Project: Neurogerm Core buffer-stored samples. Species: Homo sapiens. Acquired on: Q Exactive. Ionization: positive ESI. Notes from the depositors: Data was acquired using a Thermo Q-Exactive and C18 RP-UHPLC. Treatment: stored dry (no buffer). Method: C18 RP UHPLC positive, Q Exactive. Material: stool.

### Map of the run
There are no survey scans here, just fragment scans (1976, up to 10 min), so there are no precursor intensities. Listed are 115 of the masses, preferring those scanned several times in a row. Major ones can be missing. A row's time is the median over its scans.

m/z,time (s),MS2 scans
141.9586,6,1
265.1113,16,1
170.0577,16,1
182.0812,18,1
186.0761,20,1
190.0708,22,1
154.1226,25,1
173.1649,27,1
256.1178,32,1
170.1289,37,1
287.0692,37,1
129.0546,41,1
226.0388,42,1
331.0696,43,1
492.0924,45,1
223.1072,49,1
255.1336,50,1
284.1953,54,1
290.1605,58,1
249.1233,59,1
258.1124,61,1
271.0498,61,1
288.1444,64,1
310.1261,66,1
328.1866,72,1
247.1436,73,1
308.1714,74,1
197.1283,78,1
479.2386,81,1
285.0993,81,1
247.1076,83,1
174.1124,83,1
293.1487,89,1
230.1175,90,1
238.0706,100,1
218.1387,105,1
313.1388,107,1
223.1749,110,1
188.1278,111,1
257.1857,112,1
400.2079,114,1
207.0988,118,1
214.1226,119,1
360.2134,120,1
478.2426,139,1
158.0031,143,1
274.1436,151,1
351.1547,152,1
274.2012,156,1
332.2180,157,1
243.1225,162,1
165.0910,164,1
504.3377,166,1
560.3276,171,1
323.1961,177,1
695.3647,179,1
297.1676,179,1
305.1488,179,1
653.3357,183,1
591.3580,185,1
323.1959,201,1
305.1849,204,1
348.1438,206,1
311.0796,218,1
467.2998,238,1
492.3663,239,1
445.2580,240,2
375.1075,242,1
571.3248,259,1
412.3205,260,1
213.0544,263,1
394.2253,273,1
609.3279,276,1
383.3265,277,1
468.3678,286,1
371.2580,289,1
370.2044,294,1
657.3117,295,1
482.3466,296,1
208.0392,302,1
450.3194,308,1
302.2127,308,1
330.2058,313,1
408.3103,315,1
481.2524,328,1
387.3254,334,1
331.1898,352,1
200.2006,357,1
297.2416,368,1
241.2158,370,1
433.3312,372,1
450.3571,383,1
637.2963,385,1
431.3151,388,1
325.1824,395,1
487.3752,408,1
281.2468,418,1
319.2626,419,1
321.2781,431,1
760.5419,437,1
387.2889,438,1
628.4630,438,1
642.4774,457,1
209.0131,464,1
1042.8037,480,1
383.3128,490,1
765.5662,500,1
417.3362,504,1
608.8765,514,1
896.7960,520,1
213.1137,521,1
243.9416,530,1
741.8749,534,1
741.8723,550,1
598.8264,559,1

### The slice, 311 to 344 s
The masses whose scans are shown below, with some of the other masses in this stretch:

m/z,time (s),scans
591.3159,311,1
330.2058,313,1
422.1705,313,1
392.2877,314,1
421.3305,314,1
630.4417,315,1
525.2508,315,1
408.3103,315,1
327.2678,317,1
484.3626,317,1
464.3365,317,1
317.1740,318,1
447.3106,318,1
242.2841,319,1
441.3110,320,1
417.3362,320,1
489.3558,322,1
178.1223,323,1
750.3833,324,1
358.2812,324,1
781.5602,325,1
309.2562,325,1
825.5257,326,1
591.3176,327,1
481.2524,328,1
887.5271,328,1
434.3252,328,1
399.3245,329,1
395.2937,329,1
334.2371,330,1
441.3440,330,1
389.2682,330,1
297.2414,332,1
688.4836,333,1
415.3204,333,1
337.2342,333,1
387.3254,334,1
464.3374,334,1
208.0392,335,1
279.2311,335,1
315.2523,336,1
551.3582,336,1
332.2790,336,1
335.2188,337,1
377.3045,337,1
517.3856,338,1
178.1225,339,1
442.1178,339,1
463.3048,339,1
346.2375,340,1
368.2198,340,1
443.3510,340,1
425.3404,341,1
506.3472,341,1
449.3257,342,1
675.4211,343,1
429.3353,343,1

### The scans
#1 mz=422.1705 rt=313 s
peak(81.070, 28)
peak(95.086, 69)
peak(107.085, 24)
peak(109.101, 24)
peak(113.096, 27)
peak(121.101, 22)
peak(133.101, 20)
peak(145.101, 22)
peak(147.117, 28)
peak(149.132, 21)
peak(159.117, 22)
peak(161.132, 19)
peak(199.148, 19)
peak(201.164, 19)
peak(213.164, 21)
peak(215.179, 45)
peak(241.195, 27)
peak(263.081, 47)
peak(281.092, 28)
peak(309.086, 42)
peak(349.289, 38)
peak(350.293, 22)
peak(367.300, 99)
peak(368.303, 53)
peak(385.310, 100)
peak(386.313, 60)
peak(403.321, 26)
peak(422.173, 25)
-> Small ions: 147.117 C11H15+, 109.101 C8H13+, 107.085 C8H11+, 95.086 C7H11+, 81.070 C6H9+. No formula scored well. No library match.

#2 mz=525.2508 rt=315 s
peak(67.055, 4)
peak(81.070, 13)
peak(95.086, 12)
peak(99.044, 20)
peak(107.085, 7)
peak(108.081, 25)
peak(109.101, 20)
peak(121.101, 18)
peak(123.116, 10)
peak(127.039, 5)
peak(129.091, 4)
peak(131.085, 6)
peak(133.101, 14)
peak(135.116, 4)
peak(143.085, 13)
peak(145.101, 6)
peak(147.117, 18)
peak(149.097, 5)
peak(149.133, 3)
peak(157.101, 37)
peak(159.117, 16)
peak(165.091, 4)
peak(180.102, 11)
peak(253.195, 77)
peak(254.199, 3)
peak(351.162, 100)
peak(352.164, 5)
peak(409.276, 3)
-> C27H41O8S+; most likely C27H40O8S as [M+H]+. No structure assigned.
Structure candidates for C27H40O8S [M+H]+, most likely first:
CC1C2C(CC3C4CC=C5CC(OS(=O)(=O)O)CCC5(C)C4CCC32C)OC12CCC(C(=O)O)CO2 (in silico) (0.11)
CC1C2C(CC3C4CC=C5CC(OS(=O)(=O)O)CCC5(C)C4CCC32C)OC12CCC(C)(C(=O)O)O2 (in silico) (0.03)
not listed (0.86)

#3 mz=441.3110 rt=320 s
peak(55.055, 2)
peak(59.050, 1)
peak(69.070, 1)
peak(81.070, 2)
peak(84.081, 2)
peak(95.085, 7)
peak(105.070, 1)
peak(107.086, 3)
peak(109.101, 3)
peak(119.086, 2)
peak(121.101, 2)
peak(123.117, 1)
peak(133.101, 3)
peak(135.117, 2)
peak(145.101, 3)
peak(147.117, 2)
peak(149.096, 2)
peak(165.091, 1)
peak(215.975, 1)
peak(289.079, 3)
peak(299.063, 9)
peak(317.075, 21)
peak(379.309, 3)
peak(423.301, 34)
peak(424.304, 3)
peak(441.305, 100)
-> Mass differences fit H2O to 423.301. Small ions: 145.101 C11H13+, 133.101 C10H13+, 109.101 C8H13+, 107.086 C8H11+, 95.085 C7H11+. No formula scored well. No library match.

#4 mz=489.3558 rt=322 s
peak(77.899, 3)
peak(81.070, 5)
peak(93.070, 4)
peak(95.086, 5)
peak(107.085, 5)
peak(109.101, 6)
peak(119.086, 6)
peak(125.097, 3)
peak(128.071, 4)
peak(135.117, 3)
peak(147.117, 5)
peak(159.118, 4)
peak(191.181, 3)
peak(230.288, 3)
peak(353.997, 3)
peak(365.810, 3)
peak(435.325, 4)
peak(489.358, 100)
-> Mass differences fit 3 H2O to 435.325. Tentative composition C30H49O5+.

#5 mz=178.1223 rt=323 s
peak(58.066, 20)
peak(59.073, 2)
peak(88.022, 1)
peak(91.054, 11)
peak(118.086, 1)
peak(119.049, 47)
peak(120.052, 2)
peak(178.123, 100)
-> Composition C11H16NO+; not identified further. Likely class: Benzene and substituted derivatives.
Structure candidates for C11H16NO [M]+, most likely first:
(3-formylphenyl)methyl-trimethylazanium, C[N+](C)(C)Cc1cccc(C=O)c1 (0.34)
(2-formylphenyl)methyl-trimethylazanium, C[N+](C)(C)Cc1ccccc1C=O (0.27)
trimethyl(phenacyl)azanium, C[N+](C)(C)CC(=O)c1ccccc1 (0.16)
(4-formylphenyl)methyl-trimethylazanium, C[N+](C)(C)Cc1ccc(C=O)cc1 (0.04)
not listed (0.19)

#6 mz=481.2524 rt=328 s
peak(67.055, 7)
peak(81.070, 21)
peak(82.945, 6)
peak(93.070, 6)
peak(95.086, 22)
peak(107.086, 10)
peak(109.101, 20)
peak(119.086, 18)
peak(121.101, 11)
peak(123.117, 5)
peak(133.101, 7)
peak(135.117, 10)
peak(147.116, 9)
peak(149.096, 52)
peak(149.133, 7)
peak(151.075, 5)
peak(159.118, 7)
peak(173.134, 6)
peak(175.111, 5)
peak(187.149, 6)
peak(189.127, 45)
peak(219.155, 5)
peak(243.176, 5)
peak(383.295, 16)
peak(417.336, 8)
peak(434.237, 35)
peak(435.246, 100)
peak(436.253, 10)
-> Mass differences fit CH2O2 to 435.246. Small ions: 149.096 C10H13O+, 119.086 C9H11+, 109.101 C8H13+, 95.086 C7H11+, 81.070 C6H9+. Formula candidates: C28H37N2O3S+ 0.45. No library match.

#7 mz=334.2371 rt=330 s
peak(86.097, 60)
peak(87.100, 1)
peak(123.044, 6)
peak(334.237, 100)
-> C20H32NO3+; most likely C20H31NO3 as [M+H]+. No structure assigned. Likely class: Piperidines.
Structure candidates for C20H31NO3 [M+H]+, most likely first:
O=C(CCCCCCCCc1ccc(O)c(O)c1)N1CCCCC1 (in silico) (0.22)
not listed (0.78)

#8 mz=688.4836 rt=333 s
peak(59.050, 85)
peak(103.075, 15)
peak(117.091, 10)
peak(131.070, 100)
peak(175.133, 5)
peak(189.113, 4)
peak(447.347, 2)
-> C33H70NO13+; most likely C33H66O13 as [M+NH4]+. No structure assigned. Likely class: Organooxygen compounds.
Structure candidates for C33H66O13 [M+NH4]+, most likely first:
CC(O)COC(C)COC(C)COC(C)COC(C)COC(C)COC(C)COC(C)COC(C)COC(C)COC(C)C(=O)O (in silico) (0.10)
CC(O)COC(C)COC(C)COC(C)COC(C)COC(C)COC(C)COC(C)COC(C)COC(C)COCCC(=O)O (0.08)
not listed (0.82)

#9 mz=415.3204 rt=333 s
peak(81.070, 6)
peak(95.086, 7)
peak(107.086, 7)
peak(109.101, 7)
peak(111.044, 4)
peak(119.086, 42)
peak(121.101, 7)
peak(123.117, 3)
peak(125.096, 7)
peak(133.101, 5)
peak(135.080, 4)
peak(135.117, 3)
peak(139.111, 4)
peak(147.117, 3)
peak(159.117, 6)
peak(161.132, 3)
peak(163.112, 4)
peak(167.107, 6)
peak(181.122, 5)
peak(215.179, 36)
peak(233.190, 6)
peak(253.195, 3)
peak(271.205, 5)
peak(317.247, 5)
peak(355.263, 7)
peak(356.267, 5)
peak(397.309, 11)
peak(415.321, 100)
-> Composition C27H43O3+; not identified further.

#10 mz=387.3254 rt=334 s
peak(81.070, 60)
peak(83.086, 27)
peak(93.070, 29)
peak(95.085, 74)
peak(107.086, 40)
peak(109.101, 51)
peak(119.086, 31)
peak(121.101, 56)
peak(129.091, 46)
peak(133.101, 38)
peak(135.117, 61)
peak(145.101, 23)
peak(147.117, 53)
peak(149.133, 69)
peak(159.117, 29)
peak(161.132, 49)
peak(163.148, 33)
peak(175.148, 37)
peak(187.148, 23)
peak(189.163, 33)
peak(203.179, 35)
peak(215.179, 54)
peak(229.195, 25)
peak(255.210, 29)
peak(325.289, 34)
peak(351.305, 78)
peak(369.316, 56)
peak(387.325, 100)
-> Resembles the [M+H-H2O]+ spectrum of 24(S)-hydroxycholesterol (CC(C)C(O)CCC(C)C1CCC2C3CC=C4CC(O)CCC4(C)C3CCC12C, m/z 385.3465); the precursor differs by +O -CH2. That gives C26H43O2+. The link is tentative.

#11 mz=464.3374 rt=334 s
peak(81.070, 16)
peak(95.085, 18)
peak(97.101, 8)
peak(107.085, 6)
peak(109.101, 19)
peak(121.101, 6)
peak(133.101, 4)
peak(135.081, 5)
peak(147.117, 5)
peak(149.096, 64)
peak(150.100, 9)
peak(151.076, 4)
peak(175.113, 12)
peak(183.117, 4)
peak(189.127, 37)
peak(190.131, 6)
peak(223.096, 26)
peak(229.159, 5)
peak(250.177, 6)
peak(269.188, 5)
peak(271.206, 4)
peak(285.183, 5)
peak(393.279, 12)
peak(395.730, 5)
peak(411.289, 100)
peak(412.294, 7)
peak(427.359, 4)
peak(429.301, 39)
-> C27H46NO5+; most likely C27H42O5 as [M+NH4]+. No structure assigned.

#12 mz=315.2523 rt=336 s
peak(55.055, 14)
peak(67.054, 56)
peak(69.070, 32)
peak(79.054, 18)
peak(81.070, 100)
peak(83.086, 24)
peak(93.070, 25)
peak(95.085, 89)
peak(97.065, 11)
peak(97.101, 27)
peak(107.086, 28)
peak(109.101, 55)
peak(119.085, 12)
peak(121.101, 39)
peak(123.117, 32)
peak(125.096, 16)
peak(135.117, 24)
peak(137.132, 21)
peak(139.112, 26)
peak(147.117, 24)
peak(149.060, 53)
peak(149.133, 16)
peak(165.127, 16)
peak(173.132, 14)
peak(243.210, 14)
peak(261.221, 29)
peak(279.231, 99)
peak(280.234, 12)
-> Mass differences fit 2 H2O to 279.231, 3 H2O to 261.221. A weak lead: FA 18:1;O2, C18H34O4, [M+H]+.

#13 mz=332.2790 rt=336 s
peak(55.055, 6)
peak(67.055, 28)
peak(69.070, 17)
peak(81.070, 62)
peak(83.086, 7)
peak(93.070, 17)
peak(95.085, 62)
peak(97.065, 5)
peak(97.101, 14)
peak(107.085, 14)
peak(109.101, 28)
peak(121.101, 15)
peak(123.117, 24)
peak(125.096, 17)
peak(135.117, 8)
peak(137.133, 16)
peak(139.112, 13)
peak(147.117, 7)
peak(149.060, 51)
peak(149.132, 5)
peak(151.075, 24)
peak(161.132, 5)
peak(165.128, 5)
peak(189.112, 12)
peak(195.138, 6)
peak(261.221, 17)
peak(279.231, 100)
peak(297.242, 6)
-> Appears at about the same time as scan 12, and together they fit one molecule, C18H34O4, as [M+H]+ there and [M+NH4]+ here. The ion is then C18H38NO4+.

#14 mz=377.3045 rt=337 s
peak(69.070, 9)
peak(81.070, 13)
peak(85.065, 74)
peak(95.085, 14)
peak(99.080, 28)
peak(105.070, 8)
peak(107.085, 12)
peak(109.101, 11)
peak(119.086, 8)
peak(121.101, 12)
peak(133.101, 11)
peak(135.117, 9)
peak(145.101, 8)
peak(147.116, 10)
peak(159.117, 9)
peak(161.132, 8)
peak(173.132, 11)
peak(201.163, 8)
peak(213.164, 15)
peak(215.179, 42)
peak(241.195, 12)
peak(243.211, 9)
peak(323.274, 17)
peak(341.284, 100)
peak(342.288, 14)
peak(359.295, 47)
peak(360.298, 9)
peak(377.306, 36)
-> Composition C24H41O3+; not identified further. Likely class: Steroids and steroid derivatives.

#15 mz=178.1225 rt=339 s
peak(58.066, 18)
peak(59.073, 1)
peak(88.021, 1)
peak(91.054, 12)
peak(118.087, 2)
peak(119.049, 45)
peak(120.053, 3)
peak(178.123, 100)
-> Composition C11H16NO+; not identified further. Likely class: Benzene and substituted derivatives.
Structure candidates for C11H16NO [M]+, most likely first:
(3-formylphenyl)methyl-trimethylazanium, C[N+](C)(C)Cc1cccc(C=O)c1 (0.34)
(2-formylphenyl)methyl-trimethylazanium, C[N+](C)(C)Cc1ccccc1C=O (0.27)
trimethyl(phenacyl)azanium, C[N+](C)(C)CC(=O)c1ccccc1 (0.16)
(4-formylphenyl)methyl-trimethylazanium, C[N+](C)(C)Cc1ccc(C=O)cc1 (0.04)
not listed (0.19)

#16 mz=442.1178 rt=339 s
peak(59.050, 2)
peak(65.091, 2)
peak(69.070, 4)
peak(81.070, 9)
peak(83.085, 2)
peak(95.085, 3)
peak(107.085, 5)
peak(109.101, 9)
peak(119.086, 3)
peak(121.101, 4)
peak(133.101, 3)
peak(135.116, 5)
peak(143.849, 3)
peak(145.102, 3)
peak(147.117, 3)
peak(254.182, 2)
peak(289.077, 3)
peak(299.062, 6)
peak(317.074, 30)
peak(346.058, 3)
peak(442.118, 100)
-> Dolutegravir, CC1CCOC2Cn3cc(C(=O)NCc4ccc(F)cc4F)c(=O)c(O)c3C(=O)N12 or a close isomer (C20H19F2N3O5, [M+Na]+). Likely class: Pyridines and derivatives.
Structure candidates for C20H19F2N3O5 [M+Na]+, most likely first:
Dolutegravir, CC1CCOC2Cn3cc(C(=O)NCc4ccc(F)cc4F)c(=O)c(O)c3C(=O)N12 (0.26)
CC1CCOC2Cn3cc(C(=O)NCc4c(F)cccc4F)c(=O)c(O)c3C(=O)N12 (0.05)
CC(CCO)n1ccn2cc(C(=O)NCc3ccc(F)cc3F)c(=O)c(O)c2c1=O (0.04)
not listed (0.65)

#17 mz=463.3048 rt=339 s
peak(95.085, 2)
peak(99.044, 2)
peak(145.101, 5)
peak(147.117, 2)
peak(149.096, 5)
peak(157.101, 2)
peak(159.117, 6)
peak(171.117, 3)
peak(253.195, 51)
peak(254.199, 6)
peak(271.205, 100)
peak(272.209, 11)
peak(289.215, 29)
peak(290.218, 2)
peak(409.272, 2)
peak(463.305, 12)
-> C27H43O6+; most likely C27H42O6 as [M+H]+. No structure assigned.

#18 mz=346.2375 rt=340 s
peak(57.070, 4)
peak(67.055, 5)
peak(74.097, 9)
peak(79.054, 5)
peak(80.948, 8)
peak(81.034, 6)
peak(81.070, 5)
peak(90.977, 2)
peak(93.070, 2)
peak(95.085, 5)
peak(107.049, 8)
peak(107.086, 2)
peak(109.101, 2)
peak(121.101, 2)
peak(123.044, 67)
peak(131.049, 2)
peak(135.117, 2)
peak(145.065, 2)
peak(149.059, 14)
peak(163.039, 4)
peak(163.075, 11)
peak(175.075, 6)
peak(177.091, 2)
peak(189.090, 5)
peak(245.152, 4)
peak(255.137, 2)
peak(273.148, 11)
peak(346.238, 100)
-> C21H32NO3+; most likely C21H31NO3 as [M+H]+. No structure assigned. Likely class: Phenols.
Structure candidates for C21H31NO3 [M+H]+, most likely first:
CC(C)CNC(=O)C=CC=CCCCCCCc1ccc(O)c(O)c1 (in silico) (0.21)
not listed (0.79)

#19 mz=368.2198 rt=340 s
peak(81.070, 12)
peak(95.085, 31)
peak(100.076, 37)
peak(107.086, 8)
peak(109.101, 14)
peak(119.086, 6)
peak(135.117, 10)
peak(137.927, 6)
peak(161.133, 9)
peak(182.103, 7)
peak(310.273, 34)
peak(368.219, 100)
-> Appears at about the same time as scan 18, and the two masses fit one molecule, C21H31NO3, as [M+H]+ there and [M+Na]+ here. The ion is then C21H31NNaO3+.

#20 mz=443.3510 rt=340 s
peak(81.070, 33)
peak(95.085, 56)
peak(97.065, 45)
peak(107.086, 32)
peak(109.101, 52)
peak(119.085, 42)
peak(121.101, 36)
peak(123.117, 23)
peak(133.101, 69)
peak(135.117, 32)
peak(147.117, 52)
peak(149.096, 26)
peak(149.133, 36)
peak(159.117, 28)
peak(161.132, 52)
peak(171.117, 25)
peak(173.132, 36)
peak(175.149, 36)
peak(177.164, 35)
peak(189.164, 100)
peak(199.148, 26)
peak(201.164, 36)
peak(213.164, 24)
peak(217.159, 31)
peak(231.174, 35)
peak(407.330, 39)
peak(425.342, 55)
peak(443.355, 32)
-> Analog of 22-Hydoxy-2-hopen-1-one (CC(C)(O)C1CCC2(C)C1CCC1(C)C2CCC2C3(C)C(=O)C=CC(C)(C)C3CCC21C); mass difference +1.9793, +O -CH2. Formula C29H46O3, [M+H]+. The link is tentative.

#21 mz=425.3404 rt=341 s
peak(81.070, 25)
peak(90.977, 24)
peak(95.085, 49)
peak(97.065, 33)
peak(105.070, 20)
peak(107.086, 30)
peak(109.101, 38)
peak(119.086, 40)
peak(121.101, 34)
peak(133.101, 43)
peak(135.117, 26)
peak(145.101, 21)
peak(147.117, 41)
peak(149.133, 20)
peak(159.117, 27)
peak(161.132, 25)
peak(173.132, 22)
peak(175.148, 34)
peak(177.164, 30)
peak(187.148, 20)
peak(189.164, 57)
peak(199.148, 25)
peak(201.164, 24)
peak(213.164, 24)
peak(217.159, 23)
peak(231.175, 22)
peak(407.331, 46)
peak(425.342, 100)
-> Comes out with scan 20, and together they fit one molecule, C29H46O3, as [M+H]+ there and [M+H-H2O]+ here. The ion is then C29H45O2+.

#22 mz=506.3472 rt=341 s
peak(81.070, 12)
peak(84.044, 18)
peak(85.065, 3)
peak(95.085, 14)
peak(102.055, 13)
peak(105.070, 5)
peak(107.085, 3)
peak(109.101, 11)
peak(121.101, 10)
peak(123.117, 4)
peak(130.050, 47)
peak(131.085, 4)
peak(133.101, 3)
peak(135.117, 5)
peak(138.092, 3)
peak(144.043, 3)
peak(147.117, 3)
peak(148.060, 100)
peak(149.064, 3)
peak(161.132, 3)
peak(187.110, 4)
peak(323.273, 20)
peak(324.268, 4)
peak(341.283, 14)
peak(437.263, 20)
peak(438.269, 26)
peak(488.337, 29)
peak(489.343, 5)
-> Mass differences fit H2O to 488.337. Tentatively glutamylolithocholic acid, CC(CCC(=O)NC(CCC(=O)O)C(=O)O)C1CCC2C3CCC4CC(O)CCC4(C)C3CCC12C or a related isomer (C29H47NO6, [M+H]+).
Structure candidates for C29H47NO6 [M+H]+, most likely first:
glutamylolithocholic acid, CC(CCC(=O)NC(CCC(=O)O)C(=O)O)C1CCC2C3CCC4CC(O)CCC4(C)C3CCC12C (0.32)
not listed (0.68)

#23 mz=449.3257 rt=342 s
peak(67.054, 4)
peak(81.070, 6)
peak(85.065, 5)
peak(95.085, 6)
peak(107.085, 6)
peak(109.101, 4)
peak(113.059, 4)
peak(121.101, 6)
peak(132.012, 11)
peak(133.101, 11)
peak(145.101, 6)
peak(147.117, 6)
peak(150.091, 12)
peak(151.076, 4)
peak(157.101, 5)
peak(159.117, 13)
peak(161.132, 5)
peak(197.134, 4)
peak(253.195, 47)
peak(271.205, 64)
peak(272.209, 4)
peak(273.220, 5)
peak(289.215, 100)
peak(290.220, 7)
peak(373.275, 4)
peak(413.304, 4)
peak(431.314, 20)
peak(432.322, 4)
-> Composition C27H45O5+; not identified further. Likely class: Steroids and steroid derivatives.

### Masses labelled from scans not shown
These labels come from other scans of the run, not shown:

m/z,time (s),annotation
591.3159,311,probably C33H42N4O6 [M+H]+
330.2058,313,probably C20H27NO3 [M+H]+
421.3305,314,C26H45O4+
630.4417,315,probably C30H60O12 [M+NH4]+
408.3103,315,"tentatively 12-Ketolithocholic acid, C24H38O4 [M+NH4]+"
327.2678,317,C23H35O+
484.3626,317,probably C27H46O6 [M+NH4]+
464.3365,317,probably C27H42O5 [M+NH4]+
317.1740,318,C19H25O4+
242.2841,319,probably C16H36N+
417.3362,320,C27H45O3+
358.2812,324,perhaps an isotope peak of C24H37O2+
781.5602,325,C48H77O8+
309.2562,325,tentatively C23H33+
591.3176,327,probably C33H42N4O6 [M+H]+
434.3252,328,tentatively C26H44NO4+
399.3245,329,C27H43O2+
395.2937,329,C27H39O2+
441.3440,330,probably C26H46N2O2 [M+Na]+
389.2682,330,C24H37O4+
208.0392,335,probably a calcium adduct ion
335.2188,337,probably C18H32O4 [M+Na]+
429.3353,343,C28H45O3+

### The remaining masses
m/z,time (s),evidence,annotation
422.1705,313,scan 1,no label
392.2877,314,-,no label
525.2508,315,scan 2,probably C27H40O8S [M+H]+
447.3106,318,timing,probably [M+H]+ of the molecule that gives 464.3365 (C27H42O5)
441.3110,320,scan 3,no label
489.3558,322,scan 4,tentatively C30H49O5+
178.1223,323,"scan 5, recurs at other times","C11H16NO+ (perhaps background, or a peak's tail)"
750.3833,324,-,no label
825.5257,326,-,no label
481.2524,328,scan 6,no label
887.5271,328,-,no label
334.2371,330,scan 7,probably C20H31NO3 [M+H]+
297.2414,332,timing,probably [M+H-H2O]+ of the molecule that gives 315.2523 (tentatively FA 18:1;O2)
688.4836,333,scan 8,probably C33H66O13 [M+NH4]+
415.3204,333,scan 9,C27H43O3+
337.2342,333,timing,probably [M+Na]+ of the molecule that gives 315.2523 (tentatively FA 18:1;O2)
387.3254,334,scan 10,C26H43O2+
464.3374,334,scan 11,probably C27H42O5 [M+NH4]+
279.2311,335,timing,probably [M+H-2H2O]+ of the molecule that gives 315.2523 (tentatively FA 18:1;O2)
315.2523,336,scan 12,"tentatively FA 18:1;O2, C18H34O4 [M+H]+"
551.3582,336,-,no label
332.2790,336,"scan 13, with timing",probably [M+NH4]+ of the molecule that gives 315.2523 (tentatively FA 18:1;O2)
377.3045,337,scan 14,C24H41O3+
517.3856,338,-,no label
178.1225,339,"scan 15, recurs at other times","C11H16NO+ (perhaps background, or a peak's tail)"
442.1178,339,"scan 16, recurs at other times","Dolutegravir or an isomer, C20H19F2N3O5 [M+Na]+ (perhaps background, or a peak's tail)"
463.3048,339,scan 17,probably C27H42O6 [M+H]+
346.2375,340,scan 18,probably C21H31NO3 [M+H]+
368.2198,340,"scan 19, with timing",probably [M+Na]+ of the molecule that gives 346.2375 (C21H31NO3)
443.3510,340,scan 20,probably C29H46O3 [M+H]+
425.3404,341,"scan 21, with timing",probably [M+H-H2O]+ of the molecule that gives 443.3510 (C29H46O3)
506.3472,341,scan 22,"tentatively glutamylolithocholic acid or an isomer, C29H47NO6 [M+H]+"
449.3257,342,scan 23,C27H45O5+
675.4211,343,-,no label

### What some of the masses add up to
- At 317 s, 2 masses probably come from one molecule, C27H42O5: 464.3365 [M+NH4]+ and 447.3106 [M+H]+.
- At 336 s, 5 masses probably come from one molecule, tentatively FA 18:1;O2 (C18H34O4): 315.2523 [M+H]+, 337.2342 [M+Na]+, 332.2790 [M+NH4]+, 297.2414 [M+H-H2O]+ and 279.2311 [M+H-2H2O]+.
- At 340 s, 2 masses probably come from one molecule, C21H31NO3: 346.2375 [M+H]+ and 368.2198 [M+Na]+.
- At 340 s, 2 masses probably come from one molecule, C29H46O3: 443.3510 [M+H]+ and 425.3404 [M+H-H2O]+.